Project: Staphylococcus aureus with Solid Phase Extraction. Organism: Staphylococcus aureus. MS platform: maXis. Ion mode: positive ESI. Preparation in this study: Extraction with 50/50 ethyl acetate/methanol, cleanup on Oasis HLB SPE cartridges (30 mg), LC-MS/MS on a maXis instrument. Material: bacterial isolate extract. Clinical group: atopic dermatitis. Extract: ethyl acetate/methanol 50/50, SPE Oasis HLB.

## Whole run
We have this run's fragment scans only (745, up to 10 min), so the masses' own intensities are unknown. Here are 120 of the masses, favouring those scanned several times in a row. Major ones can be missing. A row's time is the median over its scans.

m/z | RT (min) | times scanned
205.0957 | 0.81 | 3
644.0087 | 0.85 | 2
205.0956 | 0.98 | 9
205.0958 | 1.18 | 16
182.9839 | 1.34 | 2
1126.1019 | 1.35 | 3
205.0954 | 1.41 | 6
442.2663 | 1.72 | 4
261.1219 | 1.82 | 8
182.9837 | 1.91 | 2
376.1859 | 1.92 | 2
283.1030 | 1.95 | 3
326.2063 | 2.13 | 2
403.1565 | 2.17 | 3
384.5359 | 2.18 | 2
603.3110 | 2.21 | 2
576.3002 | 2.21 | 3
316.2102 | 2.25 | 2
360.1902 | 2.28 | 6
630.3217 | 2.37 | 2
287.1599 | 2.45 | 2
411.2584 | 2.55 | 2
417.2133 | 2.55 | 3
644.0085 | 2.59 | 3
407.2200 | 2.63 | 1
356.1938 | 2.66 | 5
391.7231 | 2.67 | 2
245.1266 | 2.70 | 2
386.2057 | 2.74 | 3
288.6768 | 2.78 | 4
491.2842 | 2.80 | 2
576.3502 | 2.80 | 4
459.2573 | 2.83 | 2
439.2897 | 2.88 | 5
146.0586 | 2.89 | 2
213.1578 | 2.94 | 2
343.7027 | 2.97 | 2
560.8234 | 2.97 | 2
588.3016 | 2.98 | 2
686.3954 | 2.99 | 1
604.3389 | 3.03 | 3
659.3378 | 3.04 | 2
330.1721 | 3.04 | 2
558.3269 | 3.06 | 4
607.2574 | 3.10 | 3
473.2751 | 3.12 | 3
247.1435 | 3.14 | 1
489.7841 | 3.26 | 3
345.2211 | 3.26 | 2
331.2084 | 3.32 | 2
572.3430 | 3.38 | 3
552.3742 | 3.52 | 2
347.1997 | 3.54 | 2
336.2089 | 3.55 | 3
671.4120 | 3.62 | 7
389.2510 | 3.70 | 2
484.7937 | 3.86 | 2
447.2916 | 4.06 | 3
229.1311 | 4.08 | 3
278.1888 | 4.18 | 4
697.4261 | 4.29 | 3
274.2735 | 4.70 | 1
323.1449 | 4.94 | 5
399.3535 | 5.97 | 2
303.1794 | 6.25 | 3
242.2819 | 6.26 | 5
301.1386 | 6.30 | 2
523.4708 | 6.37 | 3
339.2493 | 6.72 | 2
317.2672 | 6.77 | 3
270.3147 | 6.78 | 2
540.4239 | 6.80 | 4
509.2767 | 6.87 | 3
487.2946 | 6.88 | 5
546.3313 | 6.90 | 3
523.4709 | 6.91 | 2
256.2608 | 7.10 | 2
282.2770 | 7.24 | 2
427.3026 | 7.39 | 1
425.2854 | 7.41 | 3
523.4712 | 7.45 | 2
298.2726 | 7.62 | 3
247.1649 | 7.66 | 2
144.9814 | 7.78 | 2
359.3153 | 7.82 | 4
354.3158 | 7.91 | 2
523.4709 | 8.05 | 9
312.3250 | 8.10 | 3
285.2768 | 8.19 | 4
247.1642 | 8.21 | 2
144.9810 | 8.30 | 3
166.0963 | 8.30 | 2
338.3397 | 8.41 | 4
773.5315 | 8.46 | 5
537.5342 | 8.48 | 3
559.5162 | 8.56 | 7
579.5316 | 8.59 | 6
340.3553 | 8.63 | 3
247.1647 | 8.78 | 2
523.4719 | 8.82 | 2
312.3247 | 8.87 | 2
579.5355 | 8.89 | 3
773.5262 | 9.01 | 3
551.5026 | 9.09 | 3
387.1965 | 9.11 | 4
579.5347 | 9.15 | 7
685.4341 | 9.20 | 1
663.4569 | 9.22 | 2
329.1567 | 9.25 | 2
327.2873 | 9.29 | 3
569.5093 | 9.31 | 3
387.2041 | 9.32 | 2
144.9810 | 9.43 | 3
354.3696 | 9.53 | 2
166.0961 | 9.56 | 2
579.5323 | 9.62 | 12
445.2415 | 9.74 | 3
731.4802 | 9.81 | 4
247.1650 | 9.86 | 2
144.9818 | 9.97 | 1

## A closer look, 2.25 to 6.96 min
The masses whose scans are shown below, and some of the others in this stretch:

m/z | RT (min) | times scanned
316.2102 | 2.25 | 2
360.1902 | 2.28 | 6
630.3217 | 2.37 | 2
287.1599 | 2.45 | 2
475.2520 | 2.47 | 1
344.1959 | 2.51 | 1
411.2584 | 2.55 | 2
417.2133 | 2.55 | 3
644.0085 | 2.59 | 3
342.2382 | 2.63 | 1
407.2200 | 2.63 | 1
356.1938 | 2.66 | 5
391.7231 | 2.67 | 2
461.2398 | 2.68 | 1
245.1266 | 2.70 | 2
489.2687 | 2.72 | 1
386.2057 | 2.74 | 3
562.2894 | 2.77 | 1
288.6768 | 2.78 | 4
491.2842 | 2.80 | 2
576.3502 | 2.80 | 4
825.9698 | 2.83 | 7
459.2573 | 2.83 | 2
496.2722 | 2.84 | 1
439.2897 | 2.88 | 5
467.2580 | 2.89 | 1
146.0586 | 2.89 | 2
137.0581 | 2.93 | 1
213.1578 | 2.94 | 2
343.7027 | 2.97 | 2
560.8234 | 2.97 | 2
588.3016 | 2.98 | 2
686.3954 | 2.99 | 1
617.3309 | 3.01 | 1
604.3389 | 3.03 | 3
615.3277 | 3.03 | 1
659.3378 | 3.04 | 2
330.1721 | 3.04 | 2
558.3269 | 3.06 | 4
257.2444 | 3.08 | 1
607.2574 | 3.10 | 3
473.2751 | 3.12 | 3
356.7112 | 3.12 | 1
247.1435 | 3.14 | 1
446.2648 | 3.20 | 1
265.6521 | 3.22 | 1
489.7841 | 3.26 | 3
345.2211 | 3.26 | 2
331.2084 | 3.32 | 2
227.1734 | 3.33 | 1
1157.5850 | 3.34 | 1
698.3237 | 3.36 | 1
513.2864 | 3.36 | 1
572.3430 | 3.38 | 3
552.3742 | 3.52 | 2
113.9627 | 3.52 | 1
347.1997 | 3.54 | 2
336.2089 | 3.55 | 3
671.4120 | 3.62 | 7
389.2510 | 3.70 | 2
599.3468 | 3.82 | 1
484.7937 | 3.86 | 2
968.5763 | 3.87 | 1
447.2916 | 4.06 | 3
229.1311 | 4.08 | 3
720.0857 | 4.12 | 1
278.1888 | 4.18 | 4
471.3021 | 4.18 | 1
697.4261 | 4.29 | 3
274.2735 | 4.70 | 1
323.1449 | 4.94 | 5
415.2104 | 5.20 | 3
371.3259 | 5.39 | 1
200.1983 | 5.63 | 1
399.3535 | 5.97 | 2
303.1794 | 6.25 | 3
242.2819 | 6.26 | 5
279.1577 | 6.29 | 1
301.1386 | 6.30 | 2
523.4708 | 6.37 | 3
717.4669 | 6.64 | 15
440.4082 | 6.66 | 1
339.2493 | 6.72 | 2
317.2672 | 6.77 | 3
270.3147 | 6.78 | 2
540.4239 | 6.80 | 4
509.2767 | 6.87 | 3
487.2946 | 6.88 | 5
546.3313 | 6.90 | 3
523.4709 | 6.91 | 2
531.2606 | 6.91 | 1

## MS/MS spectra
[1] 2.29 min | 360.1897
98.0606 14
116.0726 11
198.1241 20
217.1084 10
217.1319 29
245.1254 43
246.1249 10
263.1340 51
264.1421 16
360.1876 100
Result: Best ion formula, uncertain: C19H26N3O4+. (p = 0.58).
Peaks: 98.0606 = C5H8NO+; 198.1241 = C9H16N3O2+; 217.1319 = C13H17N2O+; 245.1254 = C14H17N2O2+; 360.1876 = C19H26N3O4+ (precursor)
Chance of each structure for C19H25N3O4 [M+H]+: Pro-Phe-Pro, O=C(NC(Cc1ccccc1)C(=O)N1CCCC1C(=O)O)C1CCCN1: 0.29; Pro-Pro-Phe, O=C(O)C(Cc1ccccc1)NC(=O)C1CCCN1C(=O)C1CCCN1: 0.09; other: 0.62

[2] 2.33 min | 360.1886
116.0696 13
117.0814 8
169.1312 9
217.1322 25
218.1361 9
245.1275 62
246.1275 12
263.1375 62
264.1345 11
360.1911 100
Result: [M+H]+ of C19H25N3O4; a weak lead is Pro-Phe-Pro, O=C(NC(Cc1ccccc1)C(=O)N1CCCC1C(=O)O)C1CCCN1 or something close to it. (p = 0.69). Likely class: Polypeptides.
Peaks: 116.0696 = C5H10NO2+; 169.1312 = C9H17N2O+; 217.1322 = C13H17N2O+; 245.1275 = C14H17N2O2+; 246.1275 = C18H16N+; 263.1375 = C14H19N2O3+; 360.1911 = C19H26N3O4+ (precursor)

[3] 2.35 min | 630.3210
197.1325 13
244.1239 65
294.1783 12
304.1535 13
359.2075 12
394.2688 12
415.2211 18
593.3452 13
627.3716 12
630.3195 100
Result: C30H44N7O8+; most likely C30H43N7O8 as [M+H]+. No structure assigned. (p = 0.83). Likely class: Polypeptides. A better scan would help confirm this.
Peaks: 197.1325 = C15H17+; 244.1239 = C5H18N5O6+; 630.3195 = C30H44N7O8+ (precursor)
Chance of each structure for C30H43N7O8 [M+H]+: NCCCCC(NC(=O)C1CCC(=O)N1)C(=O)NC(Cc1ccccc1)C(=O)N1CCCC1C(=O)NC(CCC(N)=O)C(=O)O (in silico): 0.17; other: 0.83

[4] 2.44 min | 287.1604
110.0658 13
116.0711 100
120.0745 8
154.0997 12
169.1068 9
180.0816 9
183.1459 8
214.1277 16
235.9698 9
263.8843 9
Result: C13H23N2O5+; most likely C13H22N2O5 as [M+H]+. No structure assigned. A better scan would help confirm this. (p = 0.72).
Peaks: 116.0711 = C5H10NO2+

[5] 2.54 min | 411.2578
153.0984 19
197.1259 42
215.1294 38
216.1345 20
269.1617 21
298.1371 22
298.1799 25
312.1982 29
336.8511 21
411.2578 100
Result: C20H35N4O5+; most likely C20H34N4O5 as [M+H]+. No structure assigned. A better scan would help confirm this. (p = 0.78).
Peaks: 216.1345 = C9H18N3O3+; 298.1371 = C13H20N3O5+; 298.1799 = C19H24NO2+; 411.2578 = C20H35N4O5+ (precursor)

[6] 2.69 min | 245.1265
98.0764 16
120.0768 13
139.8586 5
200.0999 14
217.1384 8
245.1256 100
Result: Ion formula C14H17N2O2+; adduct and structure open. A better scan would help confirm this.

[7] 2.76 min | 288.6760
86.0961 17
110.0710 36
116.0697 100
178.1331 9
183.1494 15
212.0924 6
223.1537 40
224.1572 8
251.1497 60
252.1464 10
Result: Fragments with one fitting formula: 86.0961 C5H12N+. Possible markers: 86.0961 (leucine or isoleucine immonium).

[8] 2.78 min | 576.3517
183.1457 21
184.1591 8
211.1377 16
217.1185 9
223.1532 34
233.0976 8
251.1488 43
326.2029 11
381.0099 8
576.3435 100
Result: C28H46N7O6+; most likely C28H45N7O6 as [M+H]+. No structure assigned. (p = 0.92) Likely class: Polypeptides. A better scan would help confirm this.

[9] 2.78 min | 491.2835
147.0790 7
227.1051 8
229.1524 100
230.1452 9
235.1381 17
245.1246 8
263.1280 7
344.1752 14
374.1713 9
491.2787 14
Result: C25H39N4O6+; most likely C25H38N4O6 as [M+H]+. No structure assigned. A better scan would help confirm this. (p = 0.92).
Peaks: 147.0790 = C10H11O+; 227.1051 = C15H15O2+; 229.1524 = C11H21N2O3+; 235.1381 = C8H19N4O4+; 245.1246 = C9H17N4O4+; 344.1752 = C22H22N3O+; 374.1713 = C19H24N3O5+; 491.2787 = C25H39N4O6+ (precursor)
Chance of each structure for C25H38N4O6 [M+H]+: tyrosyl-l-valyl-l-prolyl-l-leucine, CC(C)CC(NC(=O)C1CCCN1C(=O)C(NC(=O)C(N)Cc1ccc(O)cc1)C(C)C)C(=O)O: 0.25; CCC(C)C(NC(=O)C1CCCN1C(=O)C(NC(=O)C(N)Cc1ccc(O)cc1)C(C)C)C(=O)O (in silico): 0.06; other: 0.69

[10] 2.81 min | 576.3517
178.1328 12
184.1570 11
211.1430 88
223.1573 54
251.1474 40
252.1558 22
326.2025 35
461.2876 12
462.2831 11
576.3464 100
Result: C28H46N7O6+; most likely C28H45N7O6 as [M+H]+. No structure assigned. (p = 0.90). Likely class: Polypeptides. A better scan would help confirm this.
Peaks: 178.1328 = C10H16N3+; 211.1430 = C11H19N2O2+; 576.3464 = C28H46N7O6+ (precursor)

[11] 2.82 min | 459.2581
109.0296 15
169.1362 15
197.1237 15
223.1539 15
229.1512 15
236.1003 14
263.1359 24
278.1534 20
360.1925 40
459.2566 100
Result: C24H35N4O5+; most likely C24H34N4O5 as [M+H]+. No structure assigned. (p = 0.91). Likely class: Polypeptides. A better scan would help confirm this.
Peaks: 109.0296 = C6H5O2+; 197.1237 = C5H17N4O4+; 229.1512 = C11H21N2O3+; 236.1003 = C11H14N3O3+; 278.1534 = C19H20NO+; 360.1925 = C19H26N3O4+; 459.2566 = C24H35N4O5+ (precursor)
Chance of each structure for C24H34N4O5 [M+H]+: CC(C)C(N)C(=O)N1CCCC1C(=O)N1CCCC1C(=O)NC(Cc1ccccc1)C(=O)O (in silico): 0.21; other: 0.79

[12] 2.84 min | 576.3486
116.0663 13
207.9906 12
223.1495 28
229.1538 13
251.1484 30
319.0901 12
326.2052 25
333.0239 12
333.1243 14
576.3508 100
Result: Best ion formula, uncertain: C28H46N7O6+. (p = 0.58).
Peaks: 229.1538 = C11H21N2O3+; 319.0901 = C15H15N2O6+; 576.3508 = C28H46N7O6+ (precursor)
Chance of each structure for C28H45N7O6 [M+H]+: CC(C)CC(NC(=O)C1CCCN1C(=O)C(CC(C)C)NC(=O)C(N)Cc1cnc[nH]1)C(=O)N1CCCC1C(=O)O: 0.29; other: 0.71

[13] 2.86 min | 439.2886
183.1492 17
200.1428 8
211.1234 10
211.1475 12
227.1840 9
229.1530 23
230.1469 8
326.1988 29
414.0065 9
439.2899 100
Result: C22H39N4O5+; most likely C22H38N4O5 as [M+H]+. No structure assigned. (p = 0.89). Likely class: Polypeptides. A better scan would help confirm this.
Peaks: 183.1492 = C10H19N2O+; 200.1428 = C14H18N+; 211.1234 = C14H15N2+; 211.1475 = C16H19+; 227.1840 = C11H23N4O+; 229.1530 = C11H21N2O3+; 230.1469 = C10H20N3O3+; 439.2899 = C22H39N4O5+ (precursor)

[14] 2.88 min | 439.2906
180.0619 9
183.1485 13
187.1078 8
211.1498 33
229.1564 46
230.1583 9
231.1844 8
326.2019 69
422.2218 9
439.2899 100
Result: Ion formula C22H39N4O5+; adduct and structure open. A better scan would help confirm this.

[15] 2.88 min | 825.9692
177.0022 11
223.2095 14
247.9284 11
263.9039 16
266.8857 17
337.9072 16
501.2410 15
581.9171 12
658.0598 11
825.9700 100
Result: Not annotated.

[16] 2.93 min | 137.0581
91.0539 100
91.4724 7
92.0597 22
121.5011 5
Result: C8H9O2+; most likely C8H8O2 as [M+H]+. No structure assigned. A better scan would help confirm this. (p = 0.72).
Peaks: 91.0539 = C7H7+
Chance of each structure for C8H8O2 [M+H]+: Phenylacetic acid, O=C(O)Cc1ccccc1: 0.24; 2-Hydroxyacetophenone, O=C(CO)c1ccccc1: 0.03; other: 0.73

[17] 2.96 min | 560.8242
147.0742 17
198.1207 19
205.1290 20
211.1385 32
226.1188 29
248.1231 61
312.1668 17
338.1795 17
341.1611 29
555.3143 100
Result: Fragments with one fitting formula: 147.0742 C5H11N2O3+.

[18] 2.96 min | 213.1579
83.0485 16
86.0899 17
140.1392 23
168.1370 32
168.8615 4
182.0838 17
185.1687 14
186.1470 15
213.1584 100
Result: [M+H]+ of C11H20N2O2; best candidate, uncertain: Brivaracetam, CCCC1CC(=O)N(C(CC)C(N)=O)C1.

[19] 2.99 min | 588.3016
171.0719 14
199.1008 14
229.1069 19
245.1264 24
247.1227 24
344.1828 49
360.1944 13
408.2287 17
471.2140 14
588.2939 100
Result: C29H42N5O8+; most likely C29H41N5O8 as [M+H]+. No structure assigned. A better scan would help confirm this. (p = 0.87).
Peaks: 199.1008 = C4H15N4O5+; 245.1264 = C14H17N2O2+; 247.1227 = C17H15N2+; 471.2140 = C25H31N2O7+; 588.2939 = C29H42N5O8+ (precursor)

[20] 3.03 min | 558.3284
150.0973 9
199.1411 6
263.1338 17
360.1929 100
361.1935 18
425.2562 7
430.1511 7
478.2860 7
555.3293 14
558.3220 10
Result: Likely CC(C)C(N)C(=O)NC(C(=O)N1CCCC1C(=O)N1CCCC1C(=O)NC(Cc1ccccc1)C(=O)O)C(C)C or a close isomer (C29H43N5O6, [M+H]+). (p = 0.74). Likely class: Polypeptides. A better scan would help confirm this.
Peaks: 263.1338 = C9H19N4O5+; 360.1929 = C19H26N3O4+; 478.2860 = C25H40N3O6+; 558.3220 = C29H44N5O6+ (precursor)

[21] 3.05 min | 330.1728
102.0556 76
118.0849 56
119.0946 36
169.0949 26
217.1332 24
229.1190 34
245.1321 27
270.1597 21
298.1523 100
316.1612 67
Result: Fragments with one fitting formula: 118.0849 C5H12NO2+, 102.0556 C4H8NO2+.

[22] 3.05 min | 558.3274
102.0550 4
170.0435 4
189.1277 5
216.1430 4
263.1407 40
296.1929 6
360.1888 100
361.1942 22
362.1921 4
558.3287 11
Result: Likely CC(C)C(N)C(=O)NC(C(=O)N1CCCC1C(=O)N1CCCC1C(=O)NC(Cc1ccccc1)C(=O)O)C(C)C or a close isomer (C29H43N5O6, [M+H]+). (p = 0.73). Likely class: Polypeptides.
Peaks: 102.0550 = C4H8NO2+; 189.1277 = C13H17O+; 558.3287 = C29H44N5O6+ (precursor)

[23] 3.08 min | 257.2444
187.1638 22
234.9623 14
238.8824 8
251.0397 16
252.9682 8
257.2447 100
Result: Best ion formula, uncertain: C16H33O2+. A better scan would help confirm this.

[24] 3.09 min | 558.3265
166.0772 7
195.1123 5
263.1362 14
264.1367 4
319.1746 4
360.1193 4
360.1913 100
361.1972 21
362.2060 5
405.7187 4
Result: Likely CC(C)C(N)C(=O)NC(C(=O)N1CCCC1C(=O)N1CCCC1C(=O)NC(Cc1ccccc1)C(=O)O)C(C)C or a close isomer (C29H43N5O6, [M+H]+). (p = 0.74). Likely class: Polypeptides. A better scan would help confirm this.
Peaks: 195.1123 = C10H15N2O2+; 360.1193 = C17H18N3O6+; 360.1913 = C19H26N3O4+

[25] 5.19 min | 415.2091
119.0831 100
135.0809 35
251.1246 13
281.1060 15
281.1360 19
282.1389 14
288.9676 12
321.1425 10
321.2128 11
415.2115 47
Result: Best ion formula, uncertain: C24H31O6+. Much of the strong signal is not assigned to this ion.

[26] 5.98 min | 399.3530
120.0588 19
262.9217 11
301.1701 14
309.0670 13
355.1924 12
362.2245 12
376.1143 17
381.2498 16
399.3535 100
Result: Best ion formula, uncertain: C23H47N2O3+. A better scan would help confirm this.

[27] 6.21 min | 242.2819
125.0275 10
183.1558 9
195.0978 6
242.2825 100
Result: Best ion formula, uncertain: C16H36N+.

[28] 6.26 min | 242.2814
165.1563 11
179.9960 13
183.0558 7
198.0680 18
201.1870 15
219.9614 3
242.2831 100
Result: Ion formula C16H36N+; adduct and structure open. A better scan would help confirm this.

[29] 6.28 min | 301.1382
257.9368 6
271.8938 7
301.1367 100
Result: Best ion formula, uncertain: C16H22NaO4+. A better scan would help confirm this.

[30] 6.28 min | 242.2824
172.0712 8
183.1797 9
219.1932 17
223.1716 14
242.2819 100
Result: Best ion formula, uncertain: C16H36N+.

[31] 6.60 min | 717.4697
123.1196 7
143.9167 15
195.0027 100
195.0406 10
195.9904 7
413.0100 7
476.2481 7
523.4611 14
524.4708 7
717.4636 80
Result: Best ion formula, uncertain: C36H71NaO10P+.

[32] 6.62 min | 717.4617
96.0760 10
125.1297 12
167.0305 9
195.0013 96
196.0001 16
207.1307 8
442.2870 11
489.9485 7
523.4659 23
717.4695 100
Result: Best ion formula, uncertain: C36H71NaO10P+.
Peaks: 167.0305 = C6H8NaO4+; 195.0013 = C3H9NaO6P+; 717.4695 = C36H71NaO10P+ (precursor)

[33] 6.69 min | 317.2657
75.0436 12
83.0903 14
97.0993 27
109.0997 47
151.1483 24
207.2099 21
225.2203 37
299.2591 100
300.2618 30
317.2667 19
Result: Probably MG 15:0, C18H36O4, as [M+H]+. (p = 0.77).
Peaks: 75.0436 = C3H7O2+; 97.0993 = C7H13+; 109.0997 = C8H13+; 151.1483 = C11H19+; 207.2099 = C15H27+; 225.2203 = C15H29O+; 299.2591 = C18H35O3+; 317.2667 = C18H37O4+ (precursor)

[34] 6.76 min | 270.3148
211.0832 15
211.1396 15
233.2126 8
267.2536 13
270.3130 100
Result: Best ion formula, uncertain: C18H40N+.

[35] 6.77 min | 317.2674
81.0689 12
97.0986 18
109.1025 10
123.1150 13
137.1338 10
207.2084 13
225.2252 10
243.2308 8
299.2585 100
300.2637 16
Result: Probably MG 15:0, C18H36O4, as [M+H]+. (p = 0.78).
Peaks: 81.0689 = C6H9+; 109.1025 = C8H13+; 123.1150 = C9H15+; 207.2084 = C15H27+; 243.2308 = C15H31O2+; 299.2585 = C18H35O3+

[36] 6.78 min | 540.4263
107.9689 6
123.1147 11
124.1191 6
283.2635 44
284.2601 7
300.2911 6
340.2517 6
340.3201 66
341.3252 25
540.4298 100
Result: C31H58NO6+; most likely C31H57NO6 as [M+H]+. No structure assigned. (p = 0.78). Likely class: Fatty Acyls.
Peaks: 123.1147 = C9H15+; 283.2635 = C18H35O2+; 284.2601 = C17H34NO2+; 300.2911 = C18H38NO2+; 340.3201 = C21H42NO2+; 540.4298 = C31H58NO6+ (precursor)
Chance of each structure for C31H57NO6 [M+H]+: CCCCCCCCCCCCCCCC(=O)OCCN1C(C)(C)CC(OC(=O)CCC(=O)O)CC1(C)C (in silico): 0.23; other: 0.77

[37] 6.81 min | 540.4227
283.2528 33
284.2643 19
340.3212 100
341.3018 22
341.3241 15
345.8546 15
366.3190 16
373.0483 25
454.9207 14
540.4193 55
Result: Best ion formula, uncertain: C31H58NO6+.

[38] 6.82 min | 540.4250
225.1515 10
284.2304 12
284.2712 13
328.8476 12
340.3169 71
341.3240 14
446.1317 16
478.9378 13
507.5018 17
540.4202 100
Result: Best ion formula, uncertain: C31H58NO6+. A better scan would help confirm this.

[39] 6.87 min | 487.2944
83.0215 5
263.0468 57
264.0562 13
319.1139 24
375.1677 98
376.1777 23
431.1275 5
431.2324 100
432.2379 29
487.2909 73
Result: [M+H]+ of C29H43O4P; best candidate, uncertain: CC(C)(C)c1cc2c(c(C(C)(C)C)c1)OP(=O)(O)Oc1c(cc(C(C)(C)C)cc1C(C)(C)C)C2. (p = 0.55). Likely class: Organic phosphoric acids and derivatives.
Peaks: 375.1677 = C21H28O4P+; 431.2324 = C25H36O4P+; 487.2909 = C29H44O4P+ (precursor)
Chance of each structure for C29H43O4P [M+H]+: CC(C)(C)c1cc2c(c(C(C)(C)C)c1)OP(=O)(O)Oc1c(cc(C(C)(C)C)cc1C(C)(C)C)C2: 0.55; COP1(=O)Oc2c(cc(C(C)(C)C)cc2C(C)(C)C)-c2cc(C(C)(C)C)cc(C(C)(C)C)c2O1: 0.03; CC(C)(C)c1cc(C(C)(C)C)c2cc1Cc1cc(c(C(C)(C)C)cc1C(C)(C)C)OP(=O)(O)O2: 0.03; other: 0.39

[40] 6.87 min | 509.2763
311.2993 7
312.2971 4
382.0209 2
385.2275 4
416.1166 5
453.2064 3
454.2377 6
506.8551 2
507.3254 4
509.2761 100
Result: Elutes with scan 39, and the two masses fit one molecule, C29H43O4P, as [M+H]+ there and [M+Na]+ here. So this ion is probably C29H43NaO4P+.

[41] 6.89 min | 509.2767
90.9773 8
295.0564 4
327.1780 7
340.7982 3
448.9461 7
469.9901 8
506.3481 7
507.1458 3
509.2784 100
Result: Comes out with scan 39, and the two masses fit one molecule, C29H43O4P, as [M+H]+ there and [M+Na]+ here. The ion is then C29H43NaO4P+.

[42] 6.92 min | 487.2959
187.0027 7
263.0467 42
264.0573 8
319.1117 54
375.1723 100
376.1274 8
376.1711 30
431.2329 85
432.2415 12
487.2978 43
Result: [M+H]+ of C29H43O4P; best candidate, uncertain: CC(C)(C)c1cc2c(c(C(C)(C)C)c1)OP(=O)(O)Oc1c(cc(C(C)(C)C)cc1C(C)(C)C)C2. (p = 0.51). Likely class: Organic phosphoric acids and derivatives.
Peaks: 319.1117 = C17H20O4P+; 375.1723 = C21H28O4P+; 431.2329 = C25H36O4P+; 487.2978 = C29H44O4P+ (precursor)
Chance of each structure for C29H43O4P [M+H]+: CC(C)(C)c1cc2c(c(C(C)(C)C)c1)OP(=O)(O)Oc1c(cc(C(C)(C)C)cc1C(C)(C)C)C2: 0.51; CC(C)(C)c1ccc2c(C(C)(C)C)c1Cc1c(C(C)(C)C)ccc(c1C(C)(C)C)OP(=O)(O)O2: 0.04; COP1(=O)Oc2c(cc(C(C)(C)C)cc2C(C)(C)C)-c2cc(C(C)(C)C)cc(C(C)(C)C)c2O1: 0.04; CC(C)(C)c1cc2c(c(C(C)(C)C)c1)Cc1c(cc(C(C)(C)C)cc1C(C)(C)C)OP(=O)(O)O2: 0.04; other: 0.37

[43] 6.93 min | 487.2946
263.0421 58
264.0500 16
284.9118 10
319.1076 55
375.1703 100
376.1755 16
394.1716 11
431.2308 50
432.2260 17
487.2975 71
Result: [M+H]+ of C29H43O4P; best candidate, uncertain: CC(C)(C)c1cc2c(c(C(C)(C)C)c1)OP(=O)(O)Oc1c(cc(C(C)(C)C)cc1C(C)(C)C)C2. (p = 0.51). Likely class: Organic phosphoric acids and derivatives. A better scan would help confirm this.
Peaks: 319.1076 = C17H20O4P+; 375.1703 = C21H28O4P+; 431.2308 = C25H36O4P+; 487.2975 = C29H44O4P+ (precursor)
Chance of each structure for C29H43O4P [M+H]+: CC(C)(C)c1cc2c(c(C(C)(C)C)c1)OP(=O)(O)Oc1c(cc(C(C)(C)C)cc1C(C)(C)C)C2: 0.51; COP1(=O)Oc2c(cc(C(C)(C)C)cc2C(C)(C)C)-c2cc(C(C)(C)C)cc(C(C)(C)C)c2O1: 0.03; CC(C)(C)c1cc(C(C)(C)C)c2cc1Cc1cc(c(C(C)(C)C)cc1C(C)(C)C)OP(=O)(O)O2: 0.03; other: 0.43

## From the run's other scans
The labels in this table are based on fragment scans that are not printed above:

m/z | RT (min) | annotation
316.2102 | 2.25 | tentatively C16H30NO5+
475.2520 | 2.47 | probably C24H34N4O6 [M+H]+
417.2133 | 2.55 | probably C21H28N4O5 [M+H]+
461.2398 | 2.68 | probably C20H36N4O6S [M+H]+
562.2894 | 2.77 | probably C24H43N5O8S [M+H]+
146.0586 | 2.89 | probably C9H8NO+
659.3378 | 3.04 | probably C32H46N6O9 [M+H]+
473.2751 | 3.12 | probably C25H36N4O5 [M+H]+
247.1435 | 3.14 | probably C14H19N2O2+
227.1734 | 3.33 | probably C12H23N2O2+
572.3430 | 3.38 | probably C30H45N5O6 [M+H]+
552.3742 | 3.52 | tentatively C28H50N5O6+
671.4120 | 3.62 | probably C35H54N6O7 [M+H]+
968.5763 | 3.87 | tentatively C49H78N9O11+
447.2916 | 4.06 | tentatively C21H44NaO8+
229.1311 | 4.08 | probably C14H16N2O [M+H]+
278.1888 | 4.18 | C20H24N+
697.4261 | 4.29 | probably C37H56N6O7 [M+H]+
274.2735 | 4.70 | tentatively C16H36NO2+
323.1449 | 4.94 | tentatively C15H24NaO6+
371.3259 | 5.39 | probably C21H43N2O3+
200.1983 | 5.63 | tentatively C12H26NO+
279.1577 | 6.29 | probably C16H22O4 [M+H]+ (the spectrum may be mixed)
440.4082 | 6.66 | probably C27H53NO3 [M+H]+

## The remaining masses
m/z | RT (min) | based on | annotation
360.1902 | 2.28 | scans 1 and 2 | tentatively Pro-Phe-Pro or an isomer, C19H25N3O4 [M+H]+
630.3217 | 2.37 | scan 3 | probably C30H43N7O8 [M+H]+
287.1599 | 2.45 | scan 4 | probably C13H22N2O5 [M+H]+
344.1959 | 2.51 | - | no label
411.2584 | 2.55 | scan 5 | probably C20H34N4O5 [M+H]+
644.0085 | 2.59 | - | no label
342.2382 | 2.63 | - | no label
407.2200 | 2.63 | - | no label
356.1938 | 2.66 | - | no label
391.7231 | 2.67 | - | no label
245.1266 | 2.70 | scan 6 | probably C14H17N2O2+
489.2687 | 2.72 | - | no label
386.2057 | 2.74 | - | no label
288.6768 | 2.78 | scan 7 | no label
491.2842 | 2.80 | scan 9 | probably C25H38N4O6 [M+H]+
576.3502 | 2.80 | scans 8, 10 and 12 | probably C28H45N7O6 [M+H]+
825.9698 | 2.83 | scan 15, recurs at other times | no label (perhaps background, or a peak's tail)
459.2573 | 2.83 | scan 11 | probably C24H34N4O5 [M+H]+
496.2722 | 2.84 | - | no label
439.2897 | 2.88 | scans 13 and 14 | probably C22H38N4O5 [M+H]+
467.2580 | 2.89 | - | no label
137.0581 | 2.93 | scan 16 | probably C8H8O2 [M+H]+
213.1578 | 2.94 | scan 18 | tentatively Brivaracetam, C11H20N2O2 [M+H]+
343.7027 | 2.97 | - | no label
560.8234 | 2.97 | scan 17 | no label
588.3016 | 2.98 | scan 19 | probably C29H41N5O8 [M+H]+
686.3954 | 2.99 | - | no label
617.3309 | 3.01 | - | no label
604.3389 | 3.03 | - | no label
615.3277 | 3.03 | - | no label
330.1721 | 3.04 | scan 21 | no label
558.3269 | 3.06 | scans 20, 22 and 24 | likely CC(C)C(N)C(=O)NC(C(=O)N1CCCC1C(=O)N1CCCC1C(=O)NC(Cc1ccccc1)C(=O)O)C(C)C or an isomer, C29H43N5O6 [M+H]+
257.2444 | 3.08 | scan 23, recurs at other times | tentatively C16H33O2+ (perhaps background, or a peak's tail)
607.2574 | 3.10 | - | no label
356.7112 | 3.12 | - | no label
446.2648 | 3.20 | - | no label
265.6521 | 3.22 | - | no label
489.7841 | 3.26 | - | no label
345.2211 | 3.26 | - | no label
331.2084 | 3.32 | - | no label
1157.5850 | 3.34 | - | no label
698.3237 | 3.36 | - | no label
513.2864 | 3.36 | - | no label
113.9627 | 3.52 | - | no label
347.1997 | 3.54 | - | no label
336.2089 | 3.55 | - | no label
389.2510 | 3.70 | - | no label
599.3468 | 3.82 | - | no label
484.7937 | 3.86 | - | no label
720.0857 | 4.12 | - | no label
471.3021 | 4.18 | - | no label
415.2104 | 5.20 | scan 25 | tentatively C24H31O6+ (the spectrum may be mixed)
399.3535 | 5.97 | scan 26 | tentatively C23H47N2O3+
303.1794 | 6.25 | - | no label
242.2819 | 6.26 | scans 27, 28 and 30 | tentatively C16H36N+
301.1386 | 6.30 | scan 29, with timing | probably [M+Na]+ of the molecule that gives 279.1577 (C16H22O4)
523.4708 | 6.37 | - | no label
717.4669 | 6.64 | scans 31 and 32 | tentatively C36H71NaO10P+
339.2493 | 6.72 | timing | probably [M+Na]+ of the molecule that gives 317.2672 (likely MG 15:0)
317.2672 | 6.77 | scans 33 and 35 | likely MG 15:0, C18H36O4 [M+H]+
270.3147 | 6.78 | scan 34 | tentatively C18H40N+
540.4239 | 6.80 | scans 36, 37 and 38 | probably C31H57NO6 [M+H]+
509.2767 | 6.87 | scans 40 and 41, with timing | probably [M+Na]+ of the molecule that gives 487.2946 (C29H43O4P), usually a lab contaminant
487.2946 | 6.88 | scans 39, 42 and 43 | tentatively CC(C)(C)c1cc2c(c(C(C)(C)C)c1)OP(=O)(O)Oc1c(cc(C(C)(C)C)cc1C(C)(C)C)C2, C29H43O4P [M+H]+, usually a lab contaminant
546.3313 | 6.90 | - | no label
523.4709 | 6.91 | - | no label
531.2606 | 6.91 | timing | probably [M+2Na-H]+ of the molecule that gives 487.2946 (C29H43O4P), usually a lab contaminant

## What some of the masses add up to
- At 6.29 min, 2 masses probably come from one molecule, C16H22O4: 279.1577 [M+H]+ and 301.1386 [M+Na]+.
- At 6.77 min, 2 masses probably come from one molecule, likely MG 15:0 (C18H36O4): 317.2672 [M+H]+ and 339.2493 [M+Na]+.
- At 6.88 min, 3 masses probably come from one molecule, tentatively CC(C)(C)c1cc2c(c(C(C)(C)C)c1)OP(=O)(O)Oc1c(cc(C(C)(C)C)cc1C(C)(C)C)C2 (C29H43O4P), usually a lab contaminant: 487.2946 [M+H]+, 509.2767 [M+Na]+ and 531.2606 [M+2Na-H]+.